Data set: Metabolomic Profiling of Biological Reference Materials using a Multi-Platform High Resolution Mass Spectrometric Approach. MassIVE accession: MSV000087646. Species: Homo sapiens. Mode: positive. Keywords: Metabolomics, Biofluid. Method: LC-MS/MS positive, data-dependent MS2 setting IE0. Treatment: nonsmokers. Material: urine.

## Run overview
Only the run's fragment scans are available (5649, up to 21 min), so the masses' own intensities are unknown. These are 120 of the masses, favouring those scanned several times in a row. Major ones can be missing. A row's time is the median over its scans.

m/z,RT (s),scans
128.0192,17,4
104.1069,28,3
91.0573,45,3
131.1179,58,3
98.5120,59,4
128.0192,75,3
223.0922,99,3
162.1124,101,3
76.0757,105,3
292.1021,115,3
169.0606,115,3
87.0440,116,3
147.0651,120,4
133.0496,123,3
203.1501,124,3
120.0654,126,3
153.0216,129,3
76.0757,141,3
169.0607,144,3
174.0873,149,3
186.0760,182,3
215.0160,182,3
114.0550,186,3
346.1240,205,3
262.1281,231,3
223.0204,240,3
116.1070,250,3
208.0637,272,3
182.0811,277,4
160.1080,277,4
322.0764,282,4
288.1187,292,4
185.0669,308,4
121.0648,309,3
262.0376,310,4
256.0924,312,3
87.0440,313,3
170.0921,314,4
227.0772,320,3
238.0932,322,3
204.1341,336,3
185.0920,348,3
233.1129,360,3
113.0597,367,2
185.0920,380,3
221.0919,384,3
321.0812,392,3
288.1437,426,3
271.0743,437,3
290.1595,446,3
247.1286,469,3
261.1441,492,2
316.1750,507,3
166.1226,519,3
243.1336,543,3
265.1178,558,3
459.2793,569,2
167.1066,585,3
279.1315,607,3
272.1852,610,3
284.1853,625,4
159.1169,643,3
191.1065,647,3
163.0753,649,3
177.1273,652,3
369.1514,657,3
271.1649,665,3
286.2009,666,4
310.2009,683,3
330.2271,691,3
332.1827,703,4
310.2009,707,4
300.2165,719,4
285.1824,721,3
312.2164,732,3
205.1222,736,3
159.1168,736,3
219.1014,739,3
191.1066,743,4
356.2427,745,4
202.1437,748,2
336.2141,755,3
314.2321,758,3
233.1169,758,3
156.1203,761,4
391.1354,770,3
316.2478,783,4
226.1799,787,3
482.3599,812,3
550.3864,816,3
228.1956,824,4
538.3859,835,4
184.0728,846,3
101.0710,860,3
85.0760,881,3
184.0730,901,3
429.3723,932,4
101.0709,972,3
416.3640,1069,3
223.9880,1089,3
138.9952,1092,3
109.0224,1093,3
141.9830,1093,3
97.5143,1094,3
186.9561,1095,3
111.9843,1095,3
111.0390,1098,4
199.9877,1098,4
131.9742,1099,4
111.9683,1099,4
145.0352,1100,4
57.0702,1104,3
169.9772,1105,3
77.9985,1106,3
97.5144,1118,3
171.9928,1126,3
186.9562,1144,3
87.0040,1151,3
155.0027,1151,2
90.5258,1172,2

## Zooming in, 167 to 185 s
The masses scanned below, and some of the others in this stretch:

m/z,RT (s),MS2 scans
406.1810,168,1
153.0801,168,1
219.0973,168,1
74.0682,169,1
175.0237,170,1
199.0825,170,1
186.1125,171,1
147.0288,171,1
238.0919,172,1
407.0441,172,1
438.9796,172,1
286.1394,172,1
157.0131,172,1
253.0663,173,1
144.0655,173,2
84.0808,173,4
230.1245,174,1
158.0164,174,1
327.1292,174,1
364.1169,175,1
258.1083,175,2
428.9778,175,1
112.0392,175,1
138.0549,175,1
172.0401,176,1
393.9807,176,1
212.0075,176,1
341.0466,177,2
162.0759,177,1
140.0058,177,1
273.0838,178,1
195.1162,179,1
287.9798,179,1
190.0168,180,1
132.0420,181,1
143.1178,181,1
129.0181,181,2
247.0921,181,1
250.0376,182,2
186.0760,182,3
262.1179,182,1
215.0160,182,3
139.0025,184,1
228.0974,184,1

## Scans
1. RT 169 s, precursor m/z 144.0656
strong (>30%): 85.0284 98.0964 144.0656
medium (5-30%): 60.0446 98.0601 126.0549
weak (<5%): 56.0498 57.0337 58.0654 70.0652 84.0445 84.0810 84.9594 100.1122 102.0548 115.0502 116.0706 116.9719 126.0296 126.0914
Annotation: Composition C6H10NO3+; not identified further.
Assigned peaks:
- 57.0337: C3H5O+ (loss of C3H5NO2)
- 60.0446: C2H6NO+ (loss of C4H4O2)
- 85.0284: C4H5O2+ (loss of C2H5NO)
- 98.0601: C5H8NO+ (loss of CH2O2)
- 102.0548: C4H8NO2+ (loss of C2H2O)
- 126.0549: C6H8NO2+ (loss of H2O)
- 144.0656: C6H10NO3+ (precursor)

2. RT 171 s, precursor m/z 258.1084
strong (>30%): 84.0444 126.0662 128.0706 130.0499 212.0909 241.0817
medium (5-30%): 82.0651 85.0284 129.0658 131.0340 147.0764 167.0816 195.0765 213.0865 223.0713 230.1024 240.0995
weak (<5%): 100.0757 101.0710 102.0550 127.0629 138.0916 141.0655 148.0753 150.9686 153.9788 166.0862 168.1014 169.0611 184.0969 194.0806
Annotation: C10H16N3O5+; most likely C10H15N3O5 as [M+H]+. No structure assigned.
Assigned peaks:
- 82.0651: C5H8N+ (loss of C5H8N2O5)
- 84.0444: C4H6NO+ (loss of C6H10N2O4)
- 85.0284: C4H5O2+ (loss of C6H11N3O3)
- 126.0662: C5H8N3O+ (loss of C5H8O4)
- 128.0706: C6H10NO2+ (loss of C4H6N2O3)
- 129.0658: C5H9N2O2+ (loss of C5H7NO3)
- 130.0499: C5H8NO3+ (loss of C5H8N2O2)
- 131.0340: C5H7O4+ (loss of C5H9N3O)
- 147.0764: C5H11N2O3+ (loss of C5H5NO2)
- 167.0816: C8H11N2O2+ (loss of C2H5NO3)
- 195.0765: C9H11N2O3+ (loss of CH5NO2)
- 213.0865: C9H13N2O4+ (loss of CH3NO)
- 223.0713: C10H11N2O4+ (loss of H2O + NH3)
- 241.0817: C10H13N2O5+ (loss of NH3)

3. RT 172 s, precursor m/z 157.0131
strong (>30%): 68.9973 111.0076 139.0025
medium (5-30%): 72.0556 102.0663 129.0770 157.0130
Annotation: Composition C6H5O5+; not identified further. Possibly formed in the source.
Assigned peaks:
- 68.9973: C3HO2+ (loss of C3H4O3)
- 111.0076: C5H3O3+ (loss of CH2O2)
- 157.0130: C6H5O5+ (precursor)

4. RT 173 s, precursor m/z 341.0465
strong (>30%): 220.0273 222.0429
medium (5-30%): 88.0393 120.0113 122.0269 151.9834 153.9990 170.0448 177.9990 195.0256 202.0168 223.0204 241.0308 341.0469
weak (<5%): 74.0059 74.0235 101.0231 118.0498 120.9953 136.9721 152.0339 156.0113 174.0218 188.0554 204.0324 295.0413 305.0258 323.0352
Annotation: C10H17N2O7S2+; most likely C10H16N2O7S2 as [M+H]+. No structure assigned. Likely class: Carboxylic acids and derivatives.
Assigned peaks:
- 74.0059: C2H4NS+
- 88.0393: C3H6NO2+
- 120.0113: C3H6NO2S+
- 122.0269: C3H8NO2S+
- 170.0448: C7H8NO4+ (loss of C3H9NO3S2)
- 202.0168: C7H8NO4S+ (loss of C3H9NO3S)
- 204.0324: C7H10NO4S+ (loss of C3H7NO3S)
- 220.0273: C7H10NO5S+ (loss of C3H7NO2S)
- 222.0429: C7H12NO5S+ (loss of C3H5NO2S)
- 223.0204: C6H11N2O3S2+ (loss of C4H6O4)
- 241.0308: C6H13N2O4S2+ (loss of C4H4O3)
- 295.0413: C9H15N2O5S2+ (loss of CH2O2)
- 341.0469: C10H17N2O7S2+ (precursor)
Structure candidates for C10H16N2O7S2 [M+H]+, most likely first:
- NC(CSSCC(NC(=O)CCC(=O)O)C(=O)O)C(=O)O (in silico) 0.20
- none of these 0.80

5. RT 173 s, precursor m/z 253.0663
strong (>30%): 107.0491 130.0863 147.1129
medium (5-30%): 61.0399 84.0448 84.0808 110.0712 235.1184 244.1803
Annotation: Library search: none. No confident formula. By mass alone: 107.0491 C7H7O+, 84.0448 C4H6NO+.

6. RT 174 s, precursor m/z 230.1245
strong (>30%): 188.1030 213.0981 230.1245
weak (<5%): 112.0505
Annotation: Composition C8H16N5O3+; not identified further.
Assigned peaks:
- 188.1030: C7H14N3O3+ (loss of CH2N2)
- 213.0981: C8H13N4O3+ (loss of NH3)
- 230.1245: C8H16N5O3+ (precursor)

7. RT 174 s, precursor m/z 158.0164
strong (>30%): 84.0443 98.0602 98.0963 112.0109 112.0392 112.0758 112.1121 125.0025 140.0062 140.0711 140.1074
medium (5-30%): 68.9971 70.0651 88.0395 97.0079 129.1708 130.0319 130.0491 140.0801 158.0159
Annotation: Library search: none. No confident formula. Precursor loses H2O to 140.0062, CH2O2 to 112.0109.

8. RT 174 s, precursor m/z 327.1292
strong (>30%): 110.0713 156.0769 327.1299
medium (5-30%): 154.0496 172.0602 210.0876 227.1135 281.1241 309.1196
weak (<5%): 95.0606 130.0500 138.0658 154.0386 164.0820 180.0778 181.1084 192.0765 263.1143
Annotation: Level 3: related to the [M+H]+ ion of N-Acetylhistidine, CC(=O)NC(Cc1cnc[nH]1)C(=O)O, with +C5H7NO3 (+129.0426 Da). (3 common, 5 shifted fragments) That gives C13H18N4O6 ([M+H]+). The formula is firmer than the structure.
Assigned peaks:
- 95.0606: C5H7N2+
- 110.0713: C5H8N3+
- 156.0769: C6H10N3O2+ (loss of C7H9NO4)
- 172.0602: C7H10NO4+ (loss of C6H9N3O2)
- 210.0876: C9H12N3O3+ (loss of C4H7NO3)
- 263.1143: C12H15N4O3+ (loss of CH2O2 + H2O)
- 281.1241: C12H17N4O4+ (loss of CH2O2)
- 309.1196: C13H17N4O5+ (loss of H2O)
- 327.1299: C13H19N4O6+ (precursor)

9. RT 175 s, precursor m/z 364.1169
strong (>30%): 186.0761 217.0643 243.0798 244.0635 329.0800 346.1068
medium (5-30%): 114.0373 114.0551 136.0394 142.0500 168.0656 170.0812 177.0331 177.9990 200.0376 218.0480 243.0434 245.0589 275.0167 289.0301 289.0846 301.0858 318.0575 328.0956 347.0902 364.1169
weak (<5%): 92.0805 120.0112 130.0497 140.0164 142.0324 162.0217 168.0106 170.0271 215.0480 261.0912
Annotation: C13H22N3O7S+; most likely C13H21N3O7S as [M+H]+. No structure assigned. Likely class: Carboxylic acids and derivatives.
Assigned peaks:
- 114.0373: C5H8NS+
- 114.0551: C5H8NO2+
- 136.0394: C7H6NO2+
- 140.0164: C6H6NOS+
- 142.0324: C6H8NOS+
- 142.0500: C6H8NO3+
- 168.0656: C8H10NO3+ (loss of C5H12N2O4S)
- 170.0812: C8H12NO3+ (loss of C5H10N2O4S)
- 177.9990: C4H4NO7+ (loss of C9H18N2S)
- 186.0761: C8H12NO4+ (loss of C5H10N2O3S)
- 200.0376: C8H10NO3S+ (loss of C5H12N2O4)
- 215.0480: C8H11N2O3S+ (loss of C5H11NO4)
- 217.0643: C8H13N2O3S+ (loss of C5H9NO4)
- 218.0480: C8H12NO4S+ (loss of C5H10N2O3)
- 243.0434: C9H11N2O4S+ (loss of C4H11NO3)
- 243.0798: C10H15N2O3S+ (loss of C3H7NO4)
- 244.0635: C10H14NO4S+ (loss of C3H8N2O3)
- 245.0589: C9H13N2O4S+ (loss of C4H9NO3)
- 289.0846: C11H17N2O5S+ (loss of C2H5NO2)
- 301.0858: C12H17N2O5S+ (loss of CH5NO2)
- 328.0956: C13H18N3O5S+ (loss of 2 H2O)
- 329.0800: C13H17N2O6S+ (loss of H2O + NH3)
- 346.1068: C13H20N3O6S+ (loss of H2O)
- 347.0902: C13H19N2O7S+ (loss of NH3)
- 364.1169: C13H22N3O7S+ (precursor)

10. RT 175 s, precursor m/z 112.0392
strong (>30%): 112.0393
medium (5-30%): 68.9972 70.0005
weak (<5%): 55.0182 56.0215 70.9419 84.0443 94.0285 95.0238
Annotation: Best ion formula, uncertain: C5H6NO2+.

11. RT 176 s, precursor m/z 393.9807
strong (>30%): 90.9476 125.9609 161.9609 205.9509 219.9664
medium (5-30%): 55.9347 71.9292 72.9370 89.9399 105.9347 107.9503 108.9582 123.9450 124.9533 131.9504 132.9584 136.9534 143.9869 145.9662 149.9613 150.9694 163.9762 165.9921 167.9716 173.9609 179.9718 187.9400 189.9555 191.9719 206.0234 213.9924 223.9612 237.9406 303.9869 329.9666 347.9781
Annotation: Likely inorganic or metal-containing ion.

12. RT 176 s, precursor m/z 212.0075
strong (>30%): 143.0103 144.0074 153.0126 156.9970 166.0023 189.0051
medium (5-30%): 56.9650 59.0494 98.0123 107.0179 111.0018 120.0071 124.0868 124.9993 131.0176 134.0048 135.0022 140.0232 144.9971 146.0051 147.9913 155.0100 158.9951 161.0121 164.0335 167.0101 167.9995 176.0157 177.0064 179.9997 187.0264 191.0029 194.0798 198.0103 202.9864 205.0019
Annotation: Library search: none. No confident formula. Precursor loses CH2O2 to 166.0023.

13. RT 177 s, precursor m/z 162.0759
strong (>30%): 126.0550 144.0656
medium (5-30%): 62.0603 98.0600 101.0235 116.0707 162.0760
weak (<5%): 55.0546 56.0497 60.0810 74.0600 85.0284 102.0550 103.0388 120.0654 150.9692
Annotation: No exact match. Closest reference: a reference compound, CCNC(C(=O)O)C(C)O ([M+H]+ 148.0968), shifted by +13.9793 (+O -H2). 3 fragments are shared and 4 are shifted. That gives C6H11NO4 ([M+H]+). Treat the relationship as a lead only.
Assigned peaks:
- 56.0497: C3H6N+ (loss of C3H6O4)
- 74.0600: C3H8NO+ (loss of C3H4O3)
- 98.0600: C5H8NO+ (loss of CH2O2 + H2O)
- 102.0550: C4H8NO2+ (loss of C2H4O2)
- 116.0707: C5H10NO2+ (loss of CH2O2)
- 126.0550: C6H8NO2+ (loss of 2 H2O)
- 144.0656: C6H10NO3+ (loss of H2O)
- 162.0760: C6H12NO4+ (precursor)

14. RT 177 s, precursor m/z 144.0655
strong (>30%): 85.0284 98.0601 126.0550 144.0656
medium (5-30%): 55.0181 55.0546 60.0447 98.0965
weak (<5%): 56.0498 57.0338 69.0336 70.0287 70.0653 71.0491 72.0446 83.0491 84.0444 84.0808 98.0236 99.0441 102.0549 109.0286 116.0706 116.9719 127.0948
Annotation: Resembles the [M+H]+ spectrum of 5-aminolevulinic acid (NCC(=O)CCC(=O)O, m/z 132.0655); the precursor differs by +C. (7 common, 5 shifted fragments) That gives C6H9NO3 ([M+H]+). Treat the relationship as a lead only.
Assigned peaks:
- 55.0181: C3H3O+ (loss of C3H7NO2)
- 55.0546: C4H7+ (loss of C2H3NO3)
- 56.0498: C3H6N+ (loss of C3H4O3)
- 60.0447: C2H6NO+ (loss of C4H4O2)
- 69.0336: C4H5O+ (loss of C2H5NO2)
- 70.0653: C4H8N+ (loss of C2H2O3)
- 71.0491: C4H7O+ (loss of C2H3NO2)
- 72.0446: C3H6NO+ (loss of C3H4O2)
- 83.0491: C5H7O+ (loss of CH3NO2)
- 84.0444: C4H6NO+ (loss of C2H4O2)
- 85.0284: C4H5O2+ (loss of C2H5NO)
- 98.0601: C5H8NO+ (loss of CH2O2)
- 109.0286: C6H5O2+ (loss of H2O + NH3)
- 126.0550: C6H8NO2+ (loss of H2O)
- 144.0656: C6H10NO3+ (precursor)

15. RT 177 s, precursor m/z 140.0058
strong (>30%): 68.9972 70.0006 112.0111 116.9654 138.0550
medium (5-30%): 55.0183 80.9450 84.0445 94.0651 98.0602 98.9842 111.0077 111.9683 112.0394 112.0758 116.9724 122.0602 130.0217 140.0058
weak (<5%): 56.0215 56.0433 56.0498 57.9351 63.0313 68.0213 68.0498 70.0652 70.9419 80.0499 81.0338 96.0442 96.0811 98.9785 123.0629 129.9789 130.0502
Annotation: Composition C6H3O4+; not identified further. The selected precursor is its M+1 isotope peak.

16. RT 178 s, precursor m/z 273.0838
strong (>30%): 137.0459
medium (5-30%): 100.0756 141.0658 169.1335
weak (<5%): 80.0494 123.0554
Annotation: Possibly a dimer of the ion at 137.0459. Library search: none. Ranked ion formulas (unconfirmed): C10H17N4OS2+, score 0.35. By mass alone: 141.0658 C6H9N2O2+, 137.0459 C5H5N4O+, 100.0756 C5H10NO+.

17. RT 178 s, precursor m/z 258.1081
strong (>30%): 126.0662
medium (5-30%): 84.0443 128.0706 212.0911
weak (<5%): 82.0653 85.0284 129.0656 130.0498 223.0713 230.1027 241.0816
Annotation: C10H16N3O5+; most likely C10H15N3O5 as [M+H]+. No structure assigned.
Assigned peaks:
- 84.0443: C4H6NO+ (loss of C6H10N2O4)
- 126.0662: C5H8N3O+ (loss of C5H8O4)
Structure candidates for C10H15N3O5 [M+H]+, most likely first:
- 5-Methylcytidine, Cc1cn(C2OC(CO)C(O)C2O)c(=O)nc1N 0.25
- N4-methylcytidine, CNc1ccn(C2OC(CO)C(O)C2O)c(=O)n1 0.05
- none of these 0.70

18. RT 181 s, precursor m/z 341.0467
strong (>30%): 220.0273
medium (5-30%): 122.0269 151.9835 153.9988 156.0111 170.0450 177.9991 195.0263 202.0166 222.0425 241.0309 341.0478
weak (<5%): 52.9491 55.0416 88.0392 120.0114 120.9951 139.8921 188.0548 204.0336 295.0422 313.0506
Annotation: C10H17N2O7S2+; most likely C10H16N2O7S2 as [M+H]+. No structure assigned. Likely class: Carboxylic acids and derivatives.
Assigned peaks:
- 120.9951: C3H5O3S+
- 122.0269: C3H8NO2S+
- 156.0111: C6H6NO2S+ (loss of C4H11NO5S)
- 170.0450: C7H8NO4+ (loss of C3H9NO3S2)
- 195.0263: C5H11N2O2S2+ (loss of C5H6O5)
- 202.0166: C7H8NO4S+ (loss of C3H9NO3S)
- 220.0273: C7H10NO5S+ (loss of C3H7NO2S)
- 222.0425: C7H12NO5S+ (loss of C3H5NO2S)
- 241.0309: C6H13N2O4S2+ (loss of C4H4O3)
- 295.0422: C9H15N2O5S2+ (loss of CH2O2)
- 341.0478: C10H17N2O7S2+ (precursor)
Structure candidates for C10H16N2O7S2 [M+H]+, most likely first:
- NC(CSSCC(NC(=O)CCC(=O)O)C(=O)O)C(=O)O (in silico) 0.20
- none of these 0.80

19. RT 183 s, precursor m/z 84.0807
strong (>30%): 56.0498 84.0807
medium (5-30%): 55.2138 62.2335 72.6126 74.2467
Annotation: C5H10N+; most likely C5H9N as [M+H]+. No structure assigned. This scan alone may not settle the call.
Assigned peaks:
- 56.0498: C3H6N+ (loss of C2H4)
- 84.0807: C5H10N+ (precursor)
Structure candidates for C5H9N [M+H]+, most likely first:
- Pentanenitrile, CCCCC#N 0.31
- 2-Methylbutyronitrile, CCC(C)C#N 0.05
- 1-methyl-1-azaspiro[2.2]pentane, CN1CC12CC2 0.03
- none of these 0.61

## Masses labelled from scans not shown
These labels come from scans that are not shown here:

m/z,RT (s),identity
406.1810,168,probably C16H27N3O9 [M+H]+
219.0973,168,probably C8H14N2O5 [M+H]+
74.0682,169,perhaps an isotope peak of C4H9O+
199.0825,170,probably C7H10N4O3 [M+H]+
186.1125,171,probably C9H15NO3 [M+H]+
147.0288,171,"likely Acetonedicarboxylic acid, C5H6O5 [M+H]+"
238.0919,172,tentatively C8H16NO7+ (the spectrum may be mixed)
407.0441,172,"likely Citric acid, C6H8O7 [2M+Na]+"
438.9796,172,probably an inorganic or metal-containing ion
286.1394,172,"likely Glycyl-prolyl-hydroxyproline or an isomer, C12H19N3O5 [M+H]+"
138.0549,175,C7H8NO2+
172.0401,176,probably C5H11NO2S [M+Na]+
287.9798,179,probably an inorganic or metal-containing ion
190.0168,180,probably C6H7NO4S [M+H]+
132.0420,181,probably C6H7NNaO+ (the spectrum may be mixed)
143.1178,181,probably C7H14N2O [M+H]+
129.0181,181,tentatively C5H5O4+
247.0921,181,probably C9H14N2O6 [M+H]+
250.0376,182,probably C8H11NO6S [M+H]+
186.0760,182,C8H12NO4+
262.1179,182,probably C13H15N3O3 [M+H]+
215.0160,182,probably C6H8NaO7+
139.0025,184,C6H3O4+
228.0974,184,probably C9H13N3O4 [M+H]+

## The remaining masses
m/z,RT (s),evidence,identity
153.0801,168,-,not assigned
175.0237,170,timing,probably [M+H-H2O]+ of the molecule that gives 407.0441 (likely Citric acid)
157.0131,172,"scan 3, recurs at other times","C6H5O5+ (perhaps background, or a peak's tail)"
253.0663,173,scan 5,not assigned
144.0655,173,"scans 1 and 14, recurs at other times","probably C6H9NO3 [M+H]+ (perhaps background, or a peak's tail)"
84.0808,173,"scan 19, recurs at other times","probably C5H9N [M+H]+ (perhaps background, or a peak's tail)"
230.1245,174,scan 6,C8H16N5O3+
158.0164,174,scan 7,not assigned
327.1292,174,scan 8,probably C13H18N4O6 [M+H]+
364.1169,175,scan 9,probably C13H21N3O7S [M+H]+
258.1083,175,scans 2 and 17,probably C10H15N3O5 [M+H]+
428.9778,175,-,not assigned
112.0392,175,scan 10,tentatively C5H6NO2+
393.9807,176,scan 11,probably an inorganic or metal-containing ion
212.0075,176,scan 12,not assigned
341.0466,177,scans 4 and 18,probably C10H16N2O7S2 [M+H]+
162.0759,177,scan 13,probably C6H11NO4 [M+H]+
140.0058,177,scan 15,perhaps an isotope peak of C6H3O4+
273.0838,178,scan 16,not assigned
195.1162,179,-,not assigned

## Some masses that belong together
- At 172 s, 2 masses probably come from one molecule, likely Citric acid (C6H8O7): 407.0441 [2M+Na]+ and 175.0237 [M+H-H2O]+.